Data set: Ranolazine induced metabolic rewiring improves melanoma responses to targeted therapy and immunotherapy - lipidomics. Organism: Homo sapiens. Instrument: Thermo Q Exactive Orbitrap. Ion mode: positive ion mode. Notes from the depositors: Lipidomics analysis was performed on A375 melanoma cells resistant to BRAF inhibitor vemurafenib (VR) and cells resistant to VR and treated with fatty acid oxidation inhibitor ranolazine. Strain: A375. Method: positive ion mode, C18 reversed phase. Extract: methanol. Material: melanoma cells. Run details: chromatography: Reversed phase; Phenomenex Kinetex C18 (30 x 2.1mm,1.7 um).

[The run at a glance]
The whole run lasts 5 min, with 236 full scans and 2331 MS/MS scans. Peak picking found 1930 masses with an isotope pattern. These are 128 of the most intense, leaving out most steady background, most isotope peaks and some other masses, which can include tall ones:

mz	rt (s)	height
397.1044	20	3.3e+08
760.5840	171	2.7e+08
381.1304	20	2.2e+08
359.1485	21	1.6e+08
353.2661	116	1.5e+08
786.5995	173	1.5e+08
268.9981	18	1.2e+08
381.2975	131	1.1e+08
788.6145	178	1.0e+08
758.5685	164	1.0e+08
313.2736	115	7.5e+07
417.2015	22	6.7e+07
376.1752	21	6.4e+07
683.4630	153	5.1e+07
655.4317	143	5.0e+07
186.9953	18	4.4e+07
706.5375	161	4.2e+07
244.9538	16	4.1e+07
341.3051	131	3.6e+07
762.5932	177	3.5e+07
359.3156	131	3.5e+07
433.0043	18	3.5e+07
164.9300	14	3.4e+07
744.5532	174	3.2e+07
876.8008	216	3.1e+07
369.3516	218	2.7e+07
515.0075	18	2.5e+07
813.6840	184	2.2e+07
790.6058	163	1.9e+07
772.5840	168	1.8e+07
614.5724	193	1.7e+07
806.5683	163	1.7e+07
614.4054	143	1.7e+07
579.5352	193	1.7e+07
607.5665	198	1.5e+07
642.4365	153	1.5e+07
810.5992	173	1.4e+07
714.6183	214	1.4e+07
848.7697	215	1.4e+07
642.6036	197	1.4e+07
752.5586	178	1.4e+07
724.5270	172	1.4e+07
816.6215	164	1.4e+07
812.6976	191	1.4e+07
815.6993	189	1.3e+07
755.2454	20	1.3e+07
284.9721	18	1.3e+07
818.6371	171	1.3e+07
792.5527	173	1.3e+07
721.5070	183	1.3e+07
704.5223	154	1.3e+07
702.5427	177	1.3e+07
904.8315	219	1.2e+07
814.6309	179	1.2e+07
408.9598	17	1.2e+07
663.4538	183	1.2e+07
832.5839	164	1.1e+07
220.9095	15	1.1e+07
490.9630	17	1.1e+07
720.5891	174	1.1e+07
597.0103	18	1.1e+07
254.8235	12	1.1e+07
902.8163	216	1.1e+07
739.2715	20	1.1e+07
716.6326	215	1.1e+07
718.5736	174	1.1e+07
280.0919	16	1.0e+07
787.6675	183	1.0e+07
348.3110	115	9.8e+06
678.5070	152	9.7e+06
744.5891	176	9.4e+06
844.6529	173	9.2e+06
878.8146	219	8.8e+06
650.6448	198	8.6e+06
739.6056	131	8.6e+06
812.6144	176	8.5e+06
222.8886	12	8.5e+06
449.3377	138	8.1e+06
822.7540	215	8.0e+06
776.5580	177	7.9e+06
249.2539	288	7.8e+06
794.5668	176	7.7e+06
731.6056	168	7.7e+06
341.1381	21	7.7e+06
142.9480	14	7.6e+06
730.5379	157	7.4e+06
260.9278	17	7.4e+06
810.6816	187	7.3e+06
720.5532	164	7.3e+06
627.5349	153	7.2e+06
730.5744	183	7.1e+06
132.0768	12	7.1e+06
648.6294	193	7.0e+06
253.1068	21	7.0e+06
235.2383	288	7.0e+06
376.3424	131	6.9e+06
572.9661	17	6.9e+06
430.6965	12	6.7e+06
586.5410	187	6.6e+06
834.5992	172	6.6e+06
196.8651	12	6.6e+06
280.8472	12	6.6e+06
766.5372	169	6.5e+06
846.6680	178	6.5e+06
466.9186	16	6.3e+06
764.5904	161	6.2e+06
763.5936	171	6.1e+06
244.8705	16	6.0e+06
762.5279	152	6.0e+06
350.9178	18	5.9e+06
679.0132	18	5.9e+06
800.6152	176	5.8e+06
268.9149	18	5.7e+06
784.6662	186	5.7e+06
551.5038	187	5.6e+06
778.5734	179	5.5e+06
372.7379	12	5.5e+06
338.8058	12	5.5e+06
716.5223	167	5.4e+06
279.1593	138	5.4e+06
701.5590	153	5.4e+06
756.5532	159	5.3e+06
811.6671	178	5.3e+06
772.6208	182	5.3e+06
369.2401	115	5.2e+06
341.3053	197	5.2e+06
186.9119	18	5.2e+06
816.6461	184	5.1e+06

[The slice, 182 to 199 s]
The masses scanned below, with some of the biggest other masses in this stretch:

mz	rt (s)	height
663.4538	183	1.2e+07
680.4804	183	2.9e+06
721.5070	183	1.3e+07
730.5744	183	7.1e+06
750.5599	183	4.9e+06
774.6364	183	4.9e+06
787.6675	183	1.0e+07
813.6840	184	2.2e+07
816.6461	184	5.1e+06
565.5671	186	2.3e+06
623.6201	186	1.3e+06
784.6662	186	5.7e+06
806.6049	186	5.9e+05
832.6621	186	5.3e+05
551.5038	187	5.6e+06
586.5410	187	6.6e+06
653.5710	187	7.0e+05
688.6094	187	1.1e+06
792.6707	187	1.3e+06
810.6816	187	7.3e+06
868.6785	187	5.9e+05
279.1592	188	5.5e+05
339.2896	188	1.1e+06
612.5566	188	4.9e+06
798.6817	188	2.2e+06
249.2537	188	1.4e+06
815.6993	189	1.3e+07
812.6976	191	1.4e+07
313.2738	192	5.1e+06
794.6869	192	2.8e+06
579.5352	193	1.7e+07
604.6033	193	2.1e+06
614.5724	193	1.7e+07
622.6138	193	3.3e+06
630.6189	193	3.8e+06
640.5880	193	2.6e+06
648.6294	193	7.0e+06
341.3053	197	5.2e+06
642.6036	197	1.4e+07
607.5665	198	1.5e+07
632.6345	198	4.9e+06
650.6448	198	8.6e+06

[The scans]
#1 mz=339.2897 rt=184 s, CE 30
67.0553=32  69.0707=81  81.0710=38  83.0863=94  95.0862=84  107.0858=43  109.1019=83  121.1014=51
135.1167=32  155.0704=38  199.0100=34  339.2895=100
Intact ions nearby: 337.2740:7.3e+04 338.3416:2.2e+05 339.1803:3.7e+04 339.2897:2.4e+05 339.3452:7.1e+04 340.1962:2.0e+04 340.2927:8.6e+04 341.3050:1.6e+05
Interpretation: The ion is C21H39O3+. May be an in-source fragment. Estimated probability 1.00.
Peak formulas, by exact mass:
- 67.0553 C5H7+
- 69.0707 C5H9+
- 81.0710 C6H9+
- 83.0863 C6H11+
- 95.0862 C7H11+
- 107.0858 C8H11+
- 109.1019 C8H13+
- 121.1014 C9H13+
- 135.1167 C10H15+
- 155.0704 C8H11O3+
- 339.2895 C21H39O3+ (precursor)

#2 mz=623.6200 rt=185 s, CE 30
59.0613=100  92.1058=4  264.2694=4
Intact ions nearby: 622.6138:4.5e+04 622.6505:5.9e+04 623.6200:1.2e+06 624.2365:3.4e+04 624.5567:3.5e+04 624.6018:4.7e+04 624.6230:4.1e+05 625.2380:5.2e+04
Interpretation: Low-mass fragments fit 59.0613 C2H7N2+. Formula candidates: C38H79N4O2+, score 0.18.

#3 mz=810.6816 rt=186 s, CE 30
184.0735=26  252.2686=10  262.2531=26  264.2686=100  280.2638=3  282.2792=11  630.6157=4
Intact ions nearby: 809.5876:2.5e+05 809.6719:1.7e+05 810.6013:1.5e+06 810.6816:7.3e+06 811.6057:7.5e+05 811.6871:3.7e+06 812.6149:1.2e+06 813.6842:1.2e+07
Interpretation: Lipid: HexCer 18:1;O2/24:1 (C48H91NO8, [M+H]+).

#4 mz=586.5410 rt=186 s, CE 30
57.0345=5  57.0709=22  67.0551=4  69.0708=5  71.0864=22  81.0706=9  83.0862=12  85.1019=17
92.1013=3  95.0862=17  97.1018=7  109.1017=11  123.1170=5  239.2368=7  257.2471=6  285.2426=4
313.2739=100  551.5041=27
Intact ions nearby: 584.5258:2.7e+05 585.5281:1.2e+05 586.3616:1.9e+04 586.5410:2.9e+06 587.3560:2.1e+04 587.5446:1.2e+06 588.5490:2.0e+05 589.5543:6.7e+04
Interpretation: Lipid: DG 16:0_16:0 (C35H68O5, [M+NH4]+).
Peak formulas, by exact mass:
- 57.0345 C3H5O+
- 57.0709 C4H9+
- 67.0551 C5H7+
- 69.0708 C5H9+
- 71.0864 C5H11+
- 81.0706 C6H9+
- 83.0862 C6H11+
- 85.1019 C6H13+
- 95.0862 C7H11+
- 97.1018 C7H13+
- 109.1017 C8H13+
- 123.1170 C9H15+
- 551.5041 C35H67O4+ (H2O + NH3 lost)

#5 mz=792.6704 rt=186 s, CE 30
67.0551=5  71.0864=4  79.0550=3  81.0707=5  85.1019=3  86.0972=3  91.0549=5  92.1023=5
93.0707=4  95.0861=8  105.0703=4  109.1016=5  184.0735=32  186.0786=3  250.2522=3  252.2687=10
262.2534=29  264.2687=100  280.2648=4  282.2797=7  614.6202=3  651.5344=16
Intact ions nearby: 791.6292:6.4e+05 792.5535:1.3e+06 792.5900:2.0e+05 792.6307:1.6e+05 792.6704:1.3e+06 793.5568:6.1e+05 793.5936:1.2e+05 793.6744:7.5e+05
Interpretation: Low-mass fragments fit 95.0861 C7H11+, 91.0549 C7H7+. The spectrum may be mixed.

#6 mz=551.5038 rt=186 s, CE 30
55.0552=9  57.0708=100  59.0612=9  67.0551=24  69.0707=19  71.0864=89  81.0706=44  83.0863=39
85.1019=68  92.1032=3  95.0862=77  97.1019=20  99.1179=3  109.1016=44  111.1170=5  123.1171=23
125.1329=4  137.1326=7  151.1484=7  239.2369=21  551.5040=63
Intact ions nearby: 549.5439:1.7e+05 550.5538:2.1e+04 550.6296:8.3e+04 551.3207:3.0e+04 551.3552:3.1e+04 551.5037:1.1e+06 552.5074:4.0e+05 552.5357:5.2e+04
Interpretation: Elutes with scan 4, and the two masses fit one molecule, C35H68O5, as [M+NH4]+ there and [M+H-H2O]+ here. That would make the ion C35H67O4+.
Peak formulas, by exact mass:
- 55.0552 C4H7+
- 57.0708 C4H9+
- 67.0551 C5H7+
- 69.0707 C5H9+
- 71.0864 C5H11+
- 81.0706 C6H9+
- 83.0863 C6H11+
- 85.1019 C6H13+
- 95.0862 C7H11+
- 97.1019 C7H13+
- 109.1016 C8H13+
- 111.1170 C8H15+
- 123.1171 C9H15+
- 125.1329 C9H17+
- 137.1326 C10H17+
- 151.1484 C11H19+
- 551.5040 C35H67O4+ (precursor)

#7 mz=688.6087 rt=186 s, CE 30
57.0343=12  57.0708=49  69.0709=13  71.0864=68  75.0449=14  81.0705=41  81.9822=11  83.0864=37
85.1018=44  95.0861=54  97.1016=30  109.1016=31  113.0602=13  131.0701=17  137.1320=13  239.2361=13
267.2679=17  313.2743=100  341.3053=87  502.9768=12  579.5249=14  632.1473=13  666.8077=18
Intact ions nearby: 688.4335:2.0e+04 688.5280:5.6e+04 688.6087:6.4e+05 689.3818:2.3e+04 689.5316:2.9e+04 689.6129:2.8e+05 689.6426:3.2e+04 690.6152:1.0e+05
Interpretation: Ion C40H82NO7+, likely [M+NH4]+ of C40H78O7; structure open. Estimated probability 0.97. Class: Glycerolipids.
Possible structures for C40H78O7 [M+NH4]+ (probability):
- CCCCCCCCCCCCCCCCCC(=O)OCC(O)COCC(O)COC(=O)CCCCCCCCCCCCCCC (in silico), p=0.08
- CCCCCCCCCCCCCCCCCC(=O)OCC(CO)OC(CO)COC(=O)CCCCCCCCCCCCCCC, p=0.06
- CC(C)CCCCCCCCCCCCCCC(=O)OCC(O)COCC(O)COC(=O)CCCCCCCCCCCCC(C)C (in silico), p=0.05
- none of these, p=0.81
Peak formulas, by exact mass:
- 57.0343 C3H5O+
- 57.0708 C4H9+
- 69.0709 C5H9+
- 71.0864 C5H11+
- 75.0449 C3H7O2+
- 81.0705 C6H9+
- 83.0864 C6H11+
- 85.1018 C6H13+
- 95.0861 C7H11+
- 97.1016 C7H13+
- 109.1016 C8H13+
- 113.0602 C6H9O2+
- 131.0701 C6H11O3+
- 313.2743 C19H37O3+
- 341.3053 C21H41O3+

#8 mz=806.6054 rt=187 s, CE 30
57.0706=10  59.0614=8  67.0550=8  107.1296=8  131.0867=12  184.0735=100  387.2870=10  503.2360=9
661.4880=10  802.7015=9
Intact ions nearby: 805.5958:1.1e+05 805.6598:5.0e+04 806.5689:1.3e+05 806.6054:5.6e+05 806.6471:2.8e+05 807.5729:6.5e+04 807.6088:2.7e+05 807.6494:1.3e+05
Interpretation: Tentative composition C47H85NO7P+. Estimated probability 0.74. Class: Glycerophospholipids.
Peak formulas, by exact mass:
- 57.0706 C4H9+
- 67.0550 C5H7+
- 131.0867 C10H11+
- 184.0735 C5H15NO4P+

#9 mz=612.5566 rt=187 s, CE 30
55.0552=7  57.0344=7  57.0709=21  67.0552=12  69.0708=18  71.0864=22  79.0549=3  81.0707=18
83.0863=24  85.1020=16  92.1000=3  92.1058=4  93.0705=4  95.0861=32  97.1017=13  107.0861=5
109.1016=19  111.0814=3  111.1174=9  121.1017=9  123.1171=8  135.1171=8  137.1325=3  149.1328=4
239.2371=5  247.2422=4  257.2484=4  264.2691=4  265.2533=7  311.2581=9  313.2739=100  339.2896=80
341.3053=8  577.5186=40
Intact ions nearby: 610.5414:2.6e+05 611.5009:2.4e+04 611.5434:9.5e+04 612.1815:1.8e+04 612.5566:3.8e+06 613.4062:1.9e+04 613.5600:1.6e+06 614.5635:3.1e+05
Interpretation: Fragments are those of a diacylglycerol. Mass fits DG 16:0_18:1, C37H70O5, as [M+NH4]+.
Peak formulas, by exact mass:
- 55.0552 C4H7+
- 57.0344 C3H5O+
- 57.0709 C4H9+
- 67.0552 C5H7+
- 69.0708 C5H9+
- 71.0864 C5H11+
- 81.0707 C6H9+
- 83.0863 C6H11+
- 85.1020 C6H13+
- 95.0861 C7H11+
- 97.1017 C7H13+
- 107.0861 C8H11+
- 109.1016 C8H13+
- 111.1174 C8H15+
- 121.1017 C9H13+
- 123.1171 C9H15+
- 135.1171 C10H15+
- 149.1328 C11H17+
- 257.2484 C16H33O2+
- 265.2533 C18H33O+
- 341.3053 C21H41O3+

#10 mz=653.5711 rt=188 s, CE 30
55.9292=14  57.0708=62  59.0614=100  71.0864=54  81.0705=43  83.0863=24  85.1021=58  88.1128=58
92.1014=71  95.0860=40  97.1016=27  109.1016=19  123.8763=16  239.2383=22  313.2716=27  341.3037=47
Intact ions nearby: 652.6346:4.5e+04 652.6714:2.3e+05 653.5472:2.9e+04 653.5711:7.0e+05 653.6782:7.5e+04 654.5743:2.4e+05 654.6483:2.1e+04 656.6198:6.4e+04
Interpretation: Tentative composition C40H77O6+. Estimated probability 0.88.
Peak formulas, by exact mass:
- 57.0708 C4H9+
- 71.0864 C5H11+
- 81.0705 C6H9+
- 83.0863 C6H11+
- 85.1021 C6H13+
- 95.0860 C7H11+
- 97.1016 C7H13+
- 109.1016 C8H13+
- 239.2383 C16H31O+

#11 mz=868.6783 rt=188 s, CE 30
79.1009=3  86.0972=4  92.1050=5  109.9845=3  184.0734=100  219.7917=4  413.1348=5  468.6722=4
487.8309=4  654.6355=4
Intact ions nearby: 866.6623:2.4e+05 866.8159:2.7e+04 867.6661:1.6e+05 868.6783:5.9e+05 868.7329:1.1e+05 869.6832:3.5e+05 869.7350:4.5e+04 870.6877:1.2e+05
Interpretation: [M+H]+ of PC 42:3, C50H94NO8P (rule-based lipid annotation).
Peak formulas, by exact mass:
- 86.0972 C5H12N+
- 184.0734 C5H15NO4P+

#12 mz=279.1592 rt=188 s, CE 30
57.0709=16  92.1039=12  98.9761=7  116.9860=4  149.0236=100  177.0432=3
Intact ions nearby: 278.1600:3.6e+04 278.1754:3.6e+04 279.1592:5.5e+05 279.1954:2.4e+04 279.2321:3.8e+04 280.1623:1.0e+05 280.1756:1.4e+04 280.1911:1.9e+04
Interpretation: [M+H]+ of C16H22O4; best candidate, uncertain: MEHP, CCCCC(CC)COC(=O)c1ccccc1C(=O)O. Estimated probability 0.54. Class: Benzene and substituted derivatives.
Possible structures for C16H22O4 [M+H]+ (probability):
- MEHP, CCCCC(CC)COC(=O)c1ccccc1C(=O)O, p=0.54
- Dibutyl phthalate, CCCCOC(=O)c1ccccc1C(=O)OCCCC, p=0.08
- Octyl hydrogen phthalate, CCCCCCCCOC(=O)c1ccccc1C(=O)O, p=0.06
- Diisobutyl phthalate, CC(C)COC(=O)c1ccccc1C(=O)OCC(C)C, p=0.04
- none of these, p=0.28
Peak formulas, by exact mass:
- 57.0709 C4H9+
- 149.0236 C8H5O3+

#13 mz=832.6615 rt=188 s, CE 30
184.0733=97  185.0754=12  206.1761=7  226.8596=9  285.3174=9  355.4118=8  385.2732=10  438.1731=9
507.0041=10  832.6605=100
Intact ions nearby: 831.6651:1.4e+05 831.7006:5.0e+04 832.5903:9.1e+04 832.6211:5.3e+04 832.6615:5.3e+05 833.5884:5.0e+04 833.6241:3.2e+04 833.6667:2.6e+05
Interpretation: Appears at about the same time as scan 3, and the two masses fit one molecule, C48H91NO8, as [M+H]+ there and [M+Na]+ here. Going by this scan only: Tentative composition C50H91NO6P+. Another ion of the same compound would help confirm this.

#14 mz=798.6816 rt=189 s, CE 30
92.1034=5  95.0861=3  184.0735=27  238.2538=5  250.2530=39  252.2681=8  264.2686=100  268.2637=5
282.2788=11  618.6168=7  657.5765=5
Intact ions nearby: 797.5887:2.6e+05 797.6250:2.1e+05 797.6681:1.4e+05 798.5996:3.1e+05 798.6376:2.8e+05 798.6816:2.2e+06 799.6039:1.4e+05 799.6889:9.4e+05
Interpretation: Lipid: HexCer 41:1;O2 (C47H91NO8, [M+H]+).
Peak formulas, by exact mass:
- 238.2538 C16H32N+
- 268.2637 C17H34NO+

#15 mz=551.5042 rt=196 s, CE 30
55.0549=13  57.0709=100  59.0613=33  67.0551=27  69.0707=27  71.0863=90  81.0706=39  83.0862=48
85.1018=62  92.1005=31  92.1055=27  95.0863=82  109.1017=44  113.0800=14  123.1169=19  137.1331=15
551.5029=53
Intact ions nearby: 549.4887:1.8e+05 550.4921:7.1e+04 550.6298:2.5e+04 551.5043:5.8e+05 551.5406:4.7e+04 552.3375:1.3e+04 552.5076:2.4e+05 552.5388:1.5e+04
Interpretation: Comes out with scan 4, and together they fit one molecule, C35H68O5, as [M+NH4]+ there and [M+H-H2O]+ here. Without that clue: Formula candidates: C35H67O4+, score 0.88; C36H63N4+, score 0.11. Under C35H67O4+: assigned ions: 137.1331 C10H17+, 123.1169 C9H15+, 109.1017 C8H13+, 95.0863 C7H11+, 85.1018 C6H13+, 83.0862 C6H11+, 81.0706 C6H9+, 71.0863 C5H11+, 69.0707 C5H9+, 67.0551 C5H7+, 57.0709 C4H9+, 55.0549 C4H7+. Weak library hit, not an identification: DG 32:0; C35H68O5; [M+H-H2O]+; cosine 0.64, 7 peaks.

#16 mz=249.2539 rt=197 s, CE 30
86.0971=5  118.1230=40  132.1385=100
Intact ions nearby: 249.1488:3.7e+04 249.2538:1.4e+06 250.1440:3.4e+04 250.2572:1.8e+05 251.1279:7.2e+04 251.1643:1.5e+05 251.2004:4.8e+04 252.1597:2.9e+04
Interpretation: Low-mass fragments fit 132.1385 C7H18NO+, 118.1230 C6H16NO+.

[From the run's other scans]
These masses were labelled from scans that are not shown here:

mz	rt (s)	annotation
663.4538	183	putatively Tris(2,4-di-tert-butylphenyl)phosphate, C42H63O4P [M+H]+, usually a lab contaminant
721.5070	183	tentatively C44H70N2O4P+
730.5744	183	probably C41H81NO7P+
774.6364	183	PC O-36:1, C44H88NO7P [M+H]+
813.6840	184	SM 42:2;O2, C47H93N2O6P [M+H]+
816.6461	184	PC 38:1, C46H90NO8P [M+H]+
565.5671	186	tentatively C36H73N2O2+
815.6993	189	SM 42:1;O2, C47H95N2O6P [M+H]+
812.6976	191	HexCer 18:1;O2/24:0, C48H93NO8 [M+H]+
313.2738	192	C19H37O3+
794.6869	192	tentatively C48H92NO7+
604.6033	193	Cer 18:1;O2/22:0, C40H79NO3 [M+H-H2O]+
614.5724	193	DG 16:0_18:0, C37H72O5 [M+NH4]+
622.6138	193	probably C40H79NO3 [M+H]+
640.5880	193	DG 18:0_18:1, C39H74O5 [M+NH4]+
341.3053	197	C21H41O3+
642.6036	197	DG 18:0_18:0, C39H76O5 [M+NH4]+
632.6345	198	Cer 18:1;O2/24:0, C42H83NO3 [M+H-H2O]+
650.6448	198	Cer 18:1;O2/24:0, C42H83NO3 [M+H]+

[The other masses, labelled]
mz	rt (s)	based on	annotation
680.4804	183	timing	probably [M+NH4]+ of the molecule that gives 663.4538 (putatively Tris(2,4-di-tert-butylphenyl)phosphate), usually a lab contaminant
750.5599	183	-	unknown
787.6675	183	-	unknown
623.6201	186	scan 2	unknown
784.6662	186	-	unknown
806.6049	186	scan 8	tentatively C47H85NO7P+
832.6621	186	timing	probably [M+Na]+ of the molecule that gives 810.6816 (HexCer 18:1;O2/24:1)
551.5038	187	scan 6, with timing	probably [M+H-H2O]+ of the molecule that gives 586.5410 (DG 16:0_16:0)
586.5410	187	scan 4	DG 16:0_16:0, C35H68O5 [M+NH4]+
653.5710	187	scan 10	tentatively C40H77O6+
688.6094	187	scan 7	probably C40H78O7 [M+NH4]+
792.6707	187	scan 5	unknown
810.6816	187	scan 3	HexCer 18:1;O2/24:1, C48H91NO8 [M+H]+
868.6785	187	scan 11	PC 42:3, C50H94NO8P [M+H]+
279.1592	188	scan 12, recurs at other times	tentatively MEHP, C16H22O4 [M+H]+, usually a lab contaminant (perhaps background, or a peak's tail)
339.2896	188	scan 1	C21H39O3+
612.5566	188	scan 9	DG 16:0_18:1, C37H70O5 [M+NH4]+
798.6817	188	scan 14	HexCer 41:1;O2, C47H91NO8 [M+H]+
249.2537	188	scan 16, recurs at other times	unknown (perhaps background, or a peak's tail)
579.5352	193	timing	probably [M+H-H2O]+ of the molecule that gives 614.5724 (DG 16:0_18:0)
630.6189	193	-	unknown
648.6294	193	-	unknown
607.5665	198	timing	probably [M+H-H2O]+ of the molecule that gives 642.6036 (DG 18:0_18:0)

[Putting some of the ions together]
- At 183 s, 2 masses probably come from one molecule, putatively Tris(2,4-di-tert-butylphenyl)phosphate (C42H63O4P), usually a lab contaminant: 663.4538 [M+H]+ and 680.4804 [M+NH4]+.
- At 187 s, 2 masses probably come from one molecule, HexCer 18:1;O2/24:1 (C48H91NO8): 810.6816 [M+H]+ and 832.6621 [M+Na]+.
- At 187 s, 2 masses probably come from one molecule, DG 16:0_16:0 (C35H68O5): 586.5410 [M+NH4]+ and 551.5038 [M+H-H2O]+.
- At 193 s, 2 masses probably come from one molecule, DG 16:0_18:0 (C37H72O5): 614.5724 [M+NH4]+ and 579.5352 [M+H-H2O]+.
- At 197 s, 2 masses probably come from one molecule, DG 18:0_18:0 (C39H76O5): 642.6036 [M+NH4]+ and 607.5665 [M+H-H2O]+.